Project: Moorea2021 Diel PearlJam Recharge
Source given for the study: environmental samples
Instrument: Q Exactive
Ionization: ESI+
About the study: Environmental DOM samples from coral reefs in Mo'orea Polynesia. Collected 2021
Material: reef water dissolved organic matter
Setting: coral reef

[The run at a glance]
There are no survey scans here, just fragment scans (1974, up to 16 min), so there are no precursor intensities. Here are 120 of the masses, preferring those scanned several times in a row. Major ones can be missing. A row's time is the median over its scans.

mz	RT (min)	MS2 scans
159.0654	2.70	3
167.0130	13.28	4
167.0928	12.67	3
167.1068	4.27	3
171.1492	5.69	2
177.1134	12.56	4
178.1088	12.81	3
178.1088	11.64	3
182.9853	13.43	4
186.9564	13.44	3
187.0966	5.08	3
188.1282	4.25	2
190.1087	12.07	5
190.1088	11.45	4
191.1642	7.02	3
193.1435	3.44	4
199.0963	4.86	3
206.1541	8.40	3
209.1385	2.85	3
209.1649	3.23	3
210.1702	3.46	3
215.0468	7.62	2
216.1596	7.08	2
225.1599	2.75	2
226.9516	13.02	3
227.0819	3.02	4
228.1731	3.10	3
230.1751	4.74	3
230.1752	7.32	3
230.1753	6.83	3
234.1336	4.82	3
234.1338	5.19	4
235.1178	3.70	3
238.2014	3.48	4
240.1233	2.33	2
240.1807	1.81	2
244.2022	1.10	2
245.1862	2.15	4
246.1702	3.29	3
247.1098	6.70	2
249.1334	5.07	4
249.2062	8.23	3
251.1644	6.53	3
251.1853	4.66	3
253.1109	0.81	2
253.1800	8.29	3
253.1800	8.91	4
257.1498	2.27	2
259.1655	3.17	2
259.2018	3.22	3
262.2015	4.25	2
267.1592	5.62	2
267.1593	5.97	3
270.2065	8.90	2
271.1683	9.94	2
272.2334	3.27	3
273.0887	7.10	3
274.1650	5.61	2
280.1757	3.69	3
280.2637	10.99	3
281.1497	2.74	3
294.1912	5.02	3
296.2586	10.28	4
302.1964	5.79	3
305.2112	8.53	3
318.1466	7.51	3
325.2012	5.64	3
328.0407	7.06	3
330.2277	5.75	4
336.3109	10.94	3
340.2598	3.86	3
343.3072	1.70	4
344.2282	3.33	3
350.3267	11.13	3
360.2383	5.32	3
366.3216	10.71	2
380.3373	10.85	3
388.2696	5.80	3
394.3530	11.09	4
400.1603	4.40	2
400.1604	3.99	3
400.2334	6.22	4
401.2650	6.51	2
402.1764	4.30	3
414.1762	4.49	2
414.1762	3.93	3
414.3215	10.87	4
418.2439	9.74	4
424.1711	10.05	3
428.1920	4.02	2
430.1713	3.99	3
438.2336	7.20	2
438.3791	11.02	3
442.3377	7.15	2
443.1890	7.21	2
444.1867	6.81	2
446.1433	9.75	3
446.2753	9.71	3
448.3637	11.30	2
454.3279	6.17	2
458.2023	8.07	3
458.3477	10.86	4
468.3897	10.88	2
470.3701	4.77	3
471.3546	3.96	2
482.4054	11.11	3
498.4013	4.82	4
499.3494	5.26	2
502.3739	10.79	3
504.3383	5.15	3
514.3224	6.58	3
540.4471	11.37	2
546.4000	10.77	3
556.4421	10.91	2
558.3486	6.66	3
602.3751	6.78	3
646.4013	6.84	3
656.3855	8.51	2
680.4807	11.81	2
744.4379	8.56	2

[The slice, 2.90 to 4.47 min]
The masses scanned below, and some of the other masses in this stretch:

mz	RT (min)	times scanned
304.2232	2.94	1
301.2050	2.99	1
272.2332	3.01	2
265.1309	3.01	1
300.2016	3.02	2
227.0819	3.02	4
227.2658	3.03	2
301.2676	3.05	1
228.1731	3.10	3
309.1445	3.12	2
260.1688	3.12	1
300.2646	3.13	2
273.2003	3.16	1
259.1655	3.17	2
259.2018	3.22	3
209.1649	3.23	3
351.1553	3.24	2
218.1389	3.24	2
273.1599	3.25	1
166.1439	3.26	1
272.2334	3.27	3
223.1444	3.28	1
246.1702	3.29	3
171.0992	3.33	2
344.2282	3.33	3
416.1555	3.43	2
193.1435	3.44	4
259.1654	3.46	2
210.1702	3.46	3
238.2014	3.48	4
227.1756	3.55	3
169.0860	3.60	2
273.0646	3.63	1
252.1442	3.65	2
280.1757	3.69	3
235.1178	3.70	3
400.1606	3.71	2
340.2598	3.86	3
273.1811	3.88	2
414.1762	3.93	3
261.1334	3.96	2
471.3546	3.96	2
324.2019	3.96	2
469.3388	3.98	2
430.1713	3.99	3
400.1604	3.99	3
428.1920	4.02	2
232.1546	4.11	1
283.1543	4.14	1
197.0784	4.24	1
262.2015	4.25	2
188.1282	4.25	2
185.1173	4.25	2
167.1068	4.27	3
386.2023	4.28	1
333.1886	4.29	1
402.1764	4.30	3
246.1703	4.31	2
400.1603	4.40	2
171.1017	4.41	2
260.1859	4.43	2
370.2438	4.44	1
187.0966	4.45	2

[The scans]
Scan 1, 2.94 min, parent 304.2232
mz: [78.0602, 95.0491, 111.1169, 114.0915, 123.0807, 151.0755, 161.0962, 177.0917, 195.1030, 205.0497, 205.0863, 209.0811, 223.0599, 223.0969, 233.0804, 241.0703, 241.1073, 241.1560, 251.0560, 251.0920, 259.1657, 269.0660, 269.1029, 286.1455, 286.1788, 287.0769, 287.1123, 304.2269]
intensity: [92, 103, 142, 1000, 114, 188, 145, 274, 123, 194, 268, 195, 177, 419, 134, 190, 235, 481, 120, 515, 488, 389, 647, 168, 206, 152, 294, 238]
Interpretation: Ion formula C14H30N3O4+; adduct and structure open. A better scan would help confirm this.

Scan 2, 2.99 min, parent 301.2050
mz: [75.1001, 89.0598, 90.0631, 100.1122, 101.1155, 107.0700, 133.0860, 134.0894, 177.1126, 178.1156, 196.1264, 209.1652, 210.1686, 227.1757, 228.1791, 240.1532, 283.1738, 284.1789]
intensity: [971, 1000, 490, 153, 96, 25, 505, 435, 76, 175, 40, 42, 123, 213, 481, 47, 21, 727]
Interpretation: Ion formula C12H30NO7+; adduct and structure open. The selected precursor is its M+1 isotope peak.

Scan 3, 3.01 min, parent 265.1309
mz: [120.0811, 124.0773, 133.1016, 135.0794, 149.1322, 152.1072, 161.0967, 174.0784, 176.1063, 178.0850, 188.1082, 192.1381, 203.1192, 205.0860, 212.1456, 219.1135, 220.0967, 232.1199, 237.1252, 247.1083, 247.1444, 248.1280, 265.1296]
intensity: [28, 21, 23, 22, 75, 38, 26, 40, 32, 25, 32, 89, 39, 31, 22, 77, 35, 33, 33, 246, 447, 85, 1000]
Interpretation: Small ions: 152.1072 C9H14NO+, 149.1322 C11H17+, 133.1016 C10H13+, 120.0811 C8H10N+. No formula scored well. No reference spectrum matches.

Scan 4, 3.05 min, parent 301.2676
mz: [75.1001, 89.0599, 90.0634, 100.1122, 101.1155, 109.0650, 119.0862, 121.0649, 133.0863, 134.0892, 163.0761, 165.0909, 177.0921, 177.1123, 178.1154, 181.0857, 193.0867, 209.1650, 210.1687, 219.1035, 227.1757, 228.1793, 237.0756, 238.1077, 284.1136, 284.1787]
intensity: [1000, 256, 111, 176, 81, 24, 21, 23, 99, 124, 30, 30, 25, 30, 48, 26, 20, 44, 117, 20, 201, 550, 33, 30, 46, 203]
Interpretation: Small ions: 100.1122 C6H14N+, 89.0599 C4H9O2+. Often a marker: 89.0599 (polyethylene glycol unit); isomers are possible. No formula scored well. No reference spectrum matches.

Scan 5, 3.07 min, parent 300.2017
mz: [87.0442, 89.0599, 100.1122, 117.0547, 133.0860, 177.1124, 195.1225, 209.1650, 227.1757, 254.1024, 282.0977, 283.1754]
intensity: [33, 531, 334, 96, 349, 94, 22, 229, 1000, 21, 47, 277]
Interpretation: Ion formula C12H30NO7+; adduct and structure open. Estimated probability 1.00. Likely class: Organooxygen compounds.
Fragment ions: 283.1754 = C12H27O7+ loss of NH3 | 133.0860 = C6H13O3+ | 117.0547 = C5H9O3+ | 89.0599 = C4H9O2+

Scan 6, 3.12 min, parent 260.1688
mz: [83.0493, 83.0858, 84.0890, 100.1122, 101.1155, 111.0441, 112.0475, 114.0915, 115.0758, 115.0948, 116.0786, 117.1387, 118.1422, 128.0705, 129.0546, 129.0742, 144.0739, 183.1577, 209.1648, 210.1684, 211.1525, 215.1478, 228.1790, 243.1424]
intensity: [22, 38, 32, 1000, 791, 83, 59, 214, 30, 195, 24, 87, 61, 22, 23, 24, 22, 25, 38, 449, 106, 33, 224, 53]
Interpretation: Ion formula C12H23N2O4+; adduct and structure open. The selected precursor is its M+1 isotope peak.

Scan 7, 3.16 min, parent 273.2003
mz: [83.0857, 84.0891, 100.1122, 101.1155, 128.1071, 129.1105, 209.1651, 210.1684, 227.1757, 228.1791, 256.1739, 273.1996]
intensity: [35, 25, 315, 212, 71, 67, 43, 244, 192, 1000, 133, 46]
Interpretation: Tentative composition C13H26N3O3+. The selected precursor is its M+1 isotope peak.

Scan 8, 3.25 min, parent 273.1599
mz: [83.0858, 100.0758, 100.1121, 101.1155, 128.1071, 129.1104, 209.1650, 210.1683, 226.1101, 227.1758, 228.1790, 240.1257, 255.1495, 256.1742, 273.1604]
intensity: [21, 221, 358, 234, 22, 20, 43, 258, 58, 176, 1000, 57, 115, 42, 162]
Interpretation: Tentative composition C16H21N2O2+. A better scan would help confirm this. Much of the strong signal is not assigned to this ion.

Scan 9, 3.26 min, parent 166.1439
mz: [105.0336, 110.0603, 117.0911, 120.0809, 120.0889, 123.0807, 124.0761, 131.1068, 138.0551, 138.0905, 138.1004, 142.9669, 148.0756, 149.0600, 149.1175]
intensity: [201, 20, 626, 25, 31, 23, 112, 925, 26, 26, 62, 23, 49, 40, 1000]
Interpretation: Likely formula C7H16O3 ([M+NH4]+, ion C7H20NO3+). A better scan would help confirm this. Estimated probability 0.84.
Fragment ions: 149.1175 = C7H17O3+ loss of NH3 | 131.1068 = C7H15O2+ loss of H2O + NH3 | 117.0911 = C6H13O2+

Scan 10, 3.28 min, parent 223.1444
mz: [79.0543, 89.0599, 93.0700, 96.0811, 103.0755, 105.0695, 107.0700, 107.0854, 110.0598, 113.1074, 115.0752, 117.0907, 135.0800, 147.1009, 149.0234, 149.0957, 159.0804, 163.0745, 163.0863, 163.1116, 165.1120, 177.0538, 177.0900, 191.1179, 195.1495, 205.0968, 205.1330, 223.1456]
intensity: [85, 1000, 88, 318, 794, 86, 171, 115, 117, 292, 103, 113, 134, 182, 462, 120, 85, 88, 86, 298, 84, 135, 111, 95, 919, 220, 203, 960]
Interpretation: Tentative composition C12H19N2O2+. Estimated probability 0.72.
Fragment ions: 223.1456 = precursor | 205.1330 = C12H17N2O+ loss of H2O | 195.1495 = C11H19N2O+ loss of CO | 191.1179 = C11H15N2O+ loss of CH4O | 163.1116 = C11H15O+ loss of CH4N2O | 163.0863 = C9H11N2O+ loss of C3H8O | 159.0804 = C11H11O+ | 149.0957 = C10H13O+ loss of C2H6N2O | 135.0800 = C9H11O+ loss of C3H8N2O | 117.0907 = C6H13O2+ | 115.0752 = C6H11O2+ | 113.1074 = C6H13N2+ | 110.0598 = C6H8NO+ | 107.0854 = C8H11+ | 105.0695 = C8H9+ | 103.0755 = C5H11O2+ | 96.0811 = C6H10N+ | 93.0700 = C7H9+ | 79.0543 = C6H7+

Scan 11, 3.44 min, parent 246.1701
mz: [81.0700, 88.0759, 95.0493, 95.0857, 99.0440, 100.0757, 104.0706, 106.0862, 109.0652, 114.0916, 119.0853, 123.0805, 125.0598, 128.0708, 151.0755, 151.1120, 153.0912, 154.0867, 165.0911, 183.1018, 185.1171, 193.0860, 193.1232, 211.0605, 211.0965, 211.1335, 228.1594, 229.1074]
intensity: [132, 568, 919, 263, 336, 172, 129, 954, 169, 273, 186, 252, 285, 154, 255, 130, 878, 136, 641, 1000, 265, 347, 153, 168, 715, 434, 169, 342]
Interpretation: Ion formula C12H24NO4+; adduct and structure open. Estimated probability 1.00.
Fragment ions: 228.1594 = C12H22NO3+ loss of H2O | 211.1335 = C12H19O3+ loss of H2O + NH3 | 193.1232 = C12H17O2+ loss of 2 H2O + NH3 | 185.1171 = C10H17O3+ loss of C2H7NO | 183.1018 = C10H15O3+ | 165.0911 = C10H13O2+ | 153.0912 = C9H13O2+ | 151.1120 = C10H15O+ | 151.0755 = C9H11O2+ | 125.0598 = C7H9O2+ | 123.0805 = C8H11O+ | 119.0853 = C9H11+ | 109.0652 = C7H9O+ | 99.0440 = C5H7O2+ | 95.0857 = C7H11+ | 95.0493 = C6H7O+ | 81.0700 = C6H9+

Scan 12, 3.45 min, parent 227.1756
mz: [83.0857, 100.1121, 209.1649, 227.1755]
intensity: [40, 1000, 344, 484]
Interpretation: Ion formula C12H23N2O2+; adduct and structure open. Estimated probability 1.00.
Fragment ions: 227.1755 = precursor | 209.1649 = C12H21N2O+ loss of H2O | 100.1121 = C6H14N+

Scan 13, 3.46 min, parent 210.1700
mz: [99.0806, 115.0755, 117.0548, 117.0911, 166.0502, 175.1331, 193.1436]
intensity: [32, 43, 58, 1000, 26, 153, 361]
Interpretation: Likely formula C9H20O4 ([M+NH4]+, ion C9H24NO4+). Estimated probability 0.98.
Fragment ions: 193.1436 = C9H21O4+ loss of NH3 | 175.1331 = C9H19O3+ loss of H2O + NH3 | 117.0911 = C6H13O2+ | 115.0755 = C6H11O2+
Chance of each structure for C9H20O4 [M+NH4]+: 0.12 1-[2-(2-hydroxypropoxy)propoxy]propan-2-ol, CC(O)COCC(C)OCC(C)O | 0.08 3-[3-(3-hydroxypropoxy)propoxy]propan-1-ol, OCCCOCCCOCCCO | 0.80 something else

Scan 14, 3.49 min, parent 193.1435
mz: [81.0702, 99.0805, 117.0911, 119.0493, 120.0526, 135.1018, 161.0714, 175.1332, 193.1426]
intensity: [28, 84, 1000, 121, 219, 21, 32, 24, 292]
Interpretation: Appears at about the same time as scan 13, and together they fit one molecule, C9H20O4, as [M+NH4]+ there and [M+H]+ here. So this ion is probably C9H21O4+.
Fragment ions: 193.1426 = precursor | 117.0911 = C6H13O2+ loss of C3H8O2 | 99.0805 = C6H11O+
Chance of each structure for C9H20O4 [M+H]+: 0.06 3-[3-(3-hydroxypropoxy)propoxy]propan-1-ol, OCCCOCCCOCCCO | 0.06 1-[2-(2-hydroxypropoxy)propoxy]propan-2-ol, CC(O)COCC(C)OCC(C)O | 0.04 2-[2-(2-hydroxypropoxy)propoxy]propan-1-ol, CC(O)COC(C)COC(C)CO | 0.04 2-[1-(2-hydroxypropoxy)propan-2-yloxy]propan-1-ol, CC(O)COCC(C)OC(C)CO | 0.80 something else

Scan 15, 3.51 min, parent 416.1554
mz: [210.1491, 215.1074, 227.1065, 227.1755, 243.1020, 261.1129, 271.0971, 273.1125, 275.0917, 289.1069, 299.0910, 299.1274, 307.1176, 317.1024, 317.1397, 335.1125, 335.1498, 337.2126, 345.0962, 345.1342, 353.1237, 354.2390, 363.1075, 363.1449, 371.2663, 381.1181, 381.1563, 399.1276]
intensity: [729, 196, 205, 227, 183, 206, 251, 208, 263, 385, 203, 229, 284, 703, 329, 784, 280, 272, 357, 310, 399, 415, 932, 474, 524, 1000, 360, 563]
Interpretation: Ion formula C18H26NO10+; adduct and structure open. Estimated probability 1.00.
Fragment ions: 381.1181 = C18H21O9+ loss of H2O + NH3 | 363.1075 = C18H19O8+ loss of 2 H2O + NH3 | 353.1237 = C17H21O8+ loss of CH5NO2 | 345.0962 = C18H17O7+ | 335.1125 = C17H19O7+ | 317.1024 = C17H17O6+ | 307.1176 = C16H19O6+ | 299.0910 = C17H15O5+ | 289.1069 = C16H17O5+ | 275.0917 = C15H15O5+ | 273.1125 = C16H17O4+ | 271.0971 = C16H15O4+ | 261.1129 = C15H17O4+ | 243.1020 = C15H15O3+ | 227.1065 = C15H15O2+ | 215.1074 = C14H15O2+ | 210.1491 = C12H20NO2+

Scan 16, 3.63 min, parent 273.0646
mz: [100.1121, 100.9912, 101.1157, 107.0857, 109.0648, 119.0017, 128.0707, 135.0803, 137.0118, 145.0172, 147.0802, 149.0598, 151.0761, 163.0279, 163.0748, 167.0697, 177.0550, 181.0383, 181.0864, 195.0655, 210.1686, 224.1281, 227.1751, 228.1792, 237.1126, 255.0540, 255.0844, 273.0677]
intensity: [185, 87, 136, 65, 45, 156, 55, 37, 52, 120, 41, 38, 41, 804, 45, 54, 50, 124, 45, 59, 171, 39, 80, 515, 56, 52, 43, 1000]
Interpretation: Small ions: 128.0707 C6H10NO2+, 109.0648 C7H9O+, 107.0857 C8H11+. No formula scored well. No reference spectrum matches.

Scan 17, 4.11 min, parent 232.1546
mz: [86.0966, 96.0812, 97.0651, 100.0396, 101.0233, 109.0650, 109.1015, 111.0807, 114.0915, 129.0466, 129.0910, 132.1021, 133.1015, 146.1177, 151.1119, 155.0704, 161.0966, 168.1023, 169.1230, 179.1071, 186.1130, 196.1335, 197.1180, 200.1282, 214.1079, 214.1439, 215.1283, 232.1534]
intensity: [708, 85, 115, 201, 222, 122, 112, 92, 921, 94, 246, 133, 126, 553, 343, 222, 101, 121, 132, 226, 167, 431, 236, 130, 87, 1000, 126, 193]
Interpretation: Ion formula C11H22NO4+; adduct and structure open. A better scan would help confirm this. Estimated probability 0.95.
Fragment ions: 232.1534 = precursor | 215.1283 = C11H19O4+ loss of NH3 | 214.1439 = C11H20NO3+ loss of H2O | 200.1282 = C10H18NO3+ loss of CH4O | 197.1180 = C11H17O3+ loss of H2O + NH3 | 196.1335 = C11H18NO2+ loss of 2 H2O | 186.1130 = C9H16NO3+ loss of C2H6O | 179.1071 = C11H15O2+ loss of 2 H2O + NH3 | 169.1230 = C10H17O2+ loss of CH5NO2 | 168.1023 = C9H14NO2+ | 161.0966 = C11H13O+ | 155.0704 = C8H11O3+ | 151.1119 = C10H15O+ | 146.1177 = C7H16NO2+ loss of C4H6O2 | 133.1015 = C10H13+ | 132.1021 = C6H14NO2+ | 129.0910 = C7H13O2+ | 114.0915 = C6H12NO+ | 111.0807 = C7H11O+ | 109.1015 = C8H13+ | 109.0650 = C7H9O+ | 101.0233 = C4H5O3+ | 100.0396 = C4H6NO2+ | 97.0651 = C6H9O+ | 96.0812 = C6H10N+ | 86.0966 = C5H12N+

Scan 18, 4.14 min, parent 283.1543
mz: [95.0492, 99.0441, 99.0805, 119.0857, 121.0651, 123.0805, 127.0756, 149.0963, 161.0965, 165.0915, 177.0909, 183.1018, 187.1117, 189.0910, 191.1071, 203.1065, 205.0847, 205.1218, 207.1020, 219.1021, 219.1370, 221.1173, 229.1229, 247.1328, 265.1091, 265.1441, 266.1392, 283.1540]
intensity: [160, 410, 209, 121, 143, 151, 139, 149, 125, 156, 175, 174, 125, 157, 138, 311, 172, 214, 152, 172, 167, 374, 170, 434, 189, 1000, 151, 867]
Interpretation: Likely formula C15H22O5 ([M+H]+, ion C15H23O5+). A better scan would help confirm this. Estimated probability 0.76.
Fragment ions: 283.1540 = precursor | 265.1441 = C15H21O4+ loss of H2O | 247.1328 = C15H19O3+ loss of 2 H2O | 229.1229 = C15H17O2+ loss of 3 H2O | 221.1173 = C13H17O3+ loss of C2H6O2 | 219.1021 = C13H15O3+ | 207.1020 = C12H15O3+ loss of C3H8O2 | 205.1218 = C13H17O2+ loss of C2H6O3 | 203.1065 = C13H15O2+ | 191.1071 = C12H15O2+ loss of C3H8O3 | 189.0910 = C12H13O2+ | 187.1117 = C13H15O+ | 183.1018 = C10H15O3+ | 177.0909 = C11H13O2+ | 165.0915 = C10H13O2+ | 161.0965 = C11H13O+ | 149.0963 = C10H13O+ | 127.0756 = C7H11O2+ | 123.0805 = C8H11O+ | 121.0651 = C8H9O+ | 119.0857 = C9H11+ | 99.0805 = C6H11O+ | 99.0441 = C5H7O2+ | 95.0492 = C6H7O+
Chance of each structure for C15H22O5 [M+H]+: 0.07 CC1CCC2C(C)(C=O)OC3OC4(C)CCC1C32OO4 | 0.06 artemisinin, CC1CCC2C(C)C(=O)OC3OC4(C)CCC1C32OO4 | 0.05 CC1CCC2CC(=O)OC3(C)OC4(C)CCC1C23OO4 | 0.04 CCC1C(=O)OC2OC3(C)CCC4CCCC1C42OO3 | 0.03 3,4-dimethyl-5-carboxypropyl-2-furanpentanoic acid, Cc1c(CCCCC(=O)O)oc(CCCC(=O)O)c1C | 0.75 something else

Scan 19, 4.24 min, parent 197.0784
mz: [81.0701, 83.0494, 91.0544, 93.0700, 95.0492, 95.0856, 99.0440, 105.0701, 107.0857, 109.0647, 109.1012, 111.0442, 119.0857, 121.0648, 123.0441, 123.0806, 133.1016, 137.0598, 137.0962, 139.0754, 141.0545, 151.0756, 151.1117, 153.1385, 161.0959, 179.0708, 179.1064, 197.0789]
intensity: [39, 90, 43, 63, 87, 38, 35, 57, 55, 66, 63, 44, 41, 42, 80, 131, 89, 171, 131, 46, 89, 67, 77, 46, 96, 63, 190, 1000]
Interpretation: Likely formula C8H14O4 ([M+Na]+, ion C8H14NaO4+). Estimated probability 0.73.
Fragment ions: 197.0789 = precursor | 141.0545 = C7H9O3+ | 139.0754 = C8H11O2+ | 137.0598 = C8H9O2+ | 123.0806 = C8H11O+ | 123.0441 = C7H7O2+ | 121.0648 = C8H9O+ | 111.0442 = C6H7O2+ | 109.0647 = C7H9O+ | 105.0701 = C8H9+ | 99.0440 = C5H7O2+ loss of C3H7NaO2 | 95.0856 = C7H11+ | 95.0492 = C6H7O+ | 93.0700 = C7H9+ | 91.0544 = C7H7+ | 83.0494 = C5H7O+ | 81.0701 = C6H9+

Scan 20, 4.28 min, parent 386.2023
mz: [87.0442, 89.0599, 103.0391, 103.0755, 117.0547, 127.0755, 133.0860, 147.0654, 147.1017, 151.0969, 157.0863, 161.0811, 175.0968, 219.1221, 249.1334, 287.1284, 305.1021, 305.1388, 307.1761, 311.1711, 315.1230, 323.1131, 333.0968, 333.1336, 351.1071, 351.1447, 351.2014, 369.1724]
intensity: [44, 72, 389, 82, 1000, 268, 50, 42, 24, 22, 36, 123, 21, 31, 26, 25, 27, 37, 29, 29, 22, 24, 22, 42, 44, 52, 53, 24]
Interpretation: Tentative composition C15H32NO10+. Estimated probability 0.64.
Fragment ions: 161.0811 = C7H13O4+ | 147.0654 = C6H11O4+ | 133.0860 = C6H13O3+ | 127.0755 = C7H11O2+ | 117.0547 = C5H9O3+ | 103.0755 = C5H11O2+ | 103.0391 = C4H7O3+ | 89.0599 = C4H9O2+ | 87.0442 = C4H7O2+

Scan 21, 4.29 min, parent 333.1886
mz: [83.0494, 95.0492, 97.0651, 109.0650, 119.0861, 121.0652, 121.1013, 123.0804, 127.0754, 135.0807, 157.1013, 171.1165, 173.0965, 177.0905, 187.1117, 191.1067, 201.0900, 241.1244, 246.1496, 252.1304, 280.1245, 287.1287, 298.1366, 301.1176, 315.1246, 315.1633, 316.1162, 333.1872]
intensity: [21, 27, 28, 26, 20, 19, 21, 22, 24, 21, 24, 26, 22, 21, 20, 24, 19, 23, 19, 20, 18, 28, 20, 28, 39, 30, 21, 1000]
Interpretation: Likely formula C14H30O7 ([M+Na]+, ion C14H30NaO7+). Another ion of the same compound would help confirm this. Estimated probability 0.93.
Fragment ions: 333.1872 = precursor | 191.1067 = C12H15O2+ | 177.0905 = C11H13O2+ | 173.0965 = C12H13O+ | 171.1165 = C13H15+ | 157.1013 = C12H13+ | 135.0807 = C9H11O+ | 127.0754 = C7H11O2+ | 123.0804 = C8H11O+ | 121.1013 = C9H13+ | 121.0652 = C8H9O+ | 119.0861 = C9H11+ | 109.0650 = C7H9O+ | 97.0651 = C6H9O+ | 95.0492 = C6H7O+ | 83.0494 = C5H7O+

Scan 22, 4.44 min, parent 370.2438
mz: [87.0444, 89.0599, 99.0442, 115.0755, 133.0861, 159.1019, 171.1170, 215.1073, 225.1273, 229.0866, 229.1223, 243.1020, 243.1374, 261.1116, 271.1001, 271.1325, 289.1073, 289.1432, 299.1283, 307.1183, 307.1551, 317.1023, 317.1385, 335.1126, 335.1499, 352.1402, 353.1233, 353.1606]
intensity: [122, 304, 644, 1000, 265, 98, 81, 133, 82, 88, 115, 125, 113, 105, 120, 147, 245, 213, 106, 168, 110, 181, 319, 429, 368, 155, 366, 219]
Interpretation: Likely formula C16H32O8 ([M+NH4]+, ion C16H36NO8+). Much of the strong signal is not assigned to this ion.

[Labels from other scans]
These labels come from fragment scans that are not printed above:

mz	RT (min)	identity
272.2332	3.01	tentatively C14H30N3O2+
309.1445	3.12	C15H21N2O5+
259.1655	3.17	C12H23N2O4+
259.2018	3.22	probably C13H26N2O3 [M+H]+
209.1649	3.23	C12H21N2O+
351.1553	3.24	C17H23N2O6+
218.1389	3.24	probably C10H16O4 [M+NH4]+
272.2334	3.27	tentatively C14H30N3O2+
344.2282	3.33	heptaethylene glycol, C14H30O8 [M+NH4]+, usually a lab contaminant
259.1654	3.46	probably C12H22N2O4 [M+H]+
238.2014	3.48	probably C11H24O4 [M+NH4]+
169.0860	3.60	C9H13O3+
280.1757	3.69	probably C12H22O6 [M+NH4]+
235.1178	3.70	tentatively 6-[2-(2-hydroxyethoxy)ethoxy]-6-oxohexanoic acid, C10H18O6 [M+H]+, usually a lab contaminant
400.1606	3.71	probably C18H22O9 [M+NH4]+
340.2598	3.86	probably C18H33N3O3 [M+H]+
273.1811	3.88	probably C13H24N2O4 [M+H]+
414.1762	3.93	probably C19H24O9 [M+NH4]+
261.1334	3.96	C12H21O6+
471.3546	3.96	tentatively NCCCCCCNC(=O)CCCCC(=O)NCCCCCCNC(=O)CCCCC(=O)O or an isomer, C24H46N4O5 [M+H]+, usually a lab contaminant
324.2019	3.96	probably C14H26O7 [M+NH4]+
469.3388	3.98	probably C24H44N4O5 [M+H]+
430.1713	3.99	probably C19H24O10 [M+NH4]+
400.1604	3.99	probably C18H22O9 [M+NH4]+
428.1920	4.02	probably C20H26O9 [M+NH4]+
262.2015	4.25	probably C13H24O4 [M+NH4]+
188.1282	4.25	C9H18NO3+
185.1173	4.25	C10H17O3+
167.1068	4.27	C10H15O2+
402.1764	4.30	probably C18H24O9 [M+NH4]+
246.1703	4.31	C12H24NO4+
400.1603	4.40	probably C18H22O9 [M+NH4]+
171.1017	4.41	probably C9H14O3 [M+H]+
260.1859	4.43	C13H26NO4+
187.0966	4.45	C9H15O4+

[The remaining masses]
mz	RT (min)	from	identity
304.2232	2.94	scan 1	probably C14H30N3O4+
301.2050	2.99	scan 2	perhaps an isotope peak of C12H30NO7+
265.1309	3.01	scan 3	unknown
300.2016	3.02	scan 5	C12H30NO7+, in a PEG-type series, so probably a contaminant
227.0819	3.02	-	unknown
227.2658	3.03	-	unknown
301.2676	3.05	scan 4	unknown
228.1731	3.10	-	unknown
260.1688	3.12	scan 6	perhaps an isotope peak of C12H23N2O4+
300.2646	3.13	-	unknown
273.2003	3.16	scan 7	perhaps an isotope peak of C13H26N3O3+
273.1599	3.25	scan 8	tentatively C16H21N2O2+ (the spectrum may be mixed)
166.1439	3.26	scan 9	probably C7H16O3 [M+NH4]+
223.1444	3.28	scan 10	tentatively C12H19N2O2+
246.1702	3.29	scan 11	C12H24NO4+
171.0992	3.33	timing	probably [M+Na]+ of the molecule that gives 166.1439 (C7H16O3)
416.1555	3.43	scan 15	C18H26NO10+
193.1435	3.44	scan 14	probably C9H20O4 [M+H]+
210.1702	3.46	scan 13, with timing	probably [M+NH4]+ of the molecule that gives 193.1435 (C9H20O4)
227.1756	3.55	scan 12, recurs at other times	C12H23N2O2+ (perhaps background, or a peak's tail)
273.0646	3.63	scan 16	unknown
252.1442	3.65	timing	probably [M+NH4]+ of the molecule that gives 235.1178 (C10H18O6), usually a lab contaminant
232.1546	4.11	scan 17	probably C11H22NO4+
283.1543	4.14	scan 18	probably C15H22O5 [M+H]+
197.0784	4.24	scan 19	probably C8H14O4 [M+Na]+
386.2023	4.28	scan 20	tentatively C15H32NO10+
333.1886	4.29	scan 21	probably C14H30O7 [M+Na]+
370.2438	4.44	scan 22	probably C16H32O8 [M+NH4]+ (the spectrum may be mixed)

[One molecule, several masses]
- At 3.26 min, 2 masses probably come from one molecule, C7H16O3: 166.1439 [M+NH4]+ and 171.0992 [M+Na]+.
- At 3.44 min, 2 masses probably come from one molecule, C9H20O4: 193.1435 [M+H]+ and 210.1702 [M+NH4]+.
- At 3.70 min, 2 masses probably come from one molecule, tentatively 6-[2-(2-hydroxyethoxy)ethoxy]-6-oxohexanoic acid (C10H18O6), usually a lab contaminant: 235.1178 [M+H]+ and 252.1442 [M+NH4]+.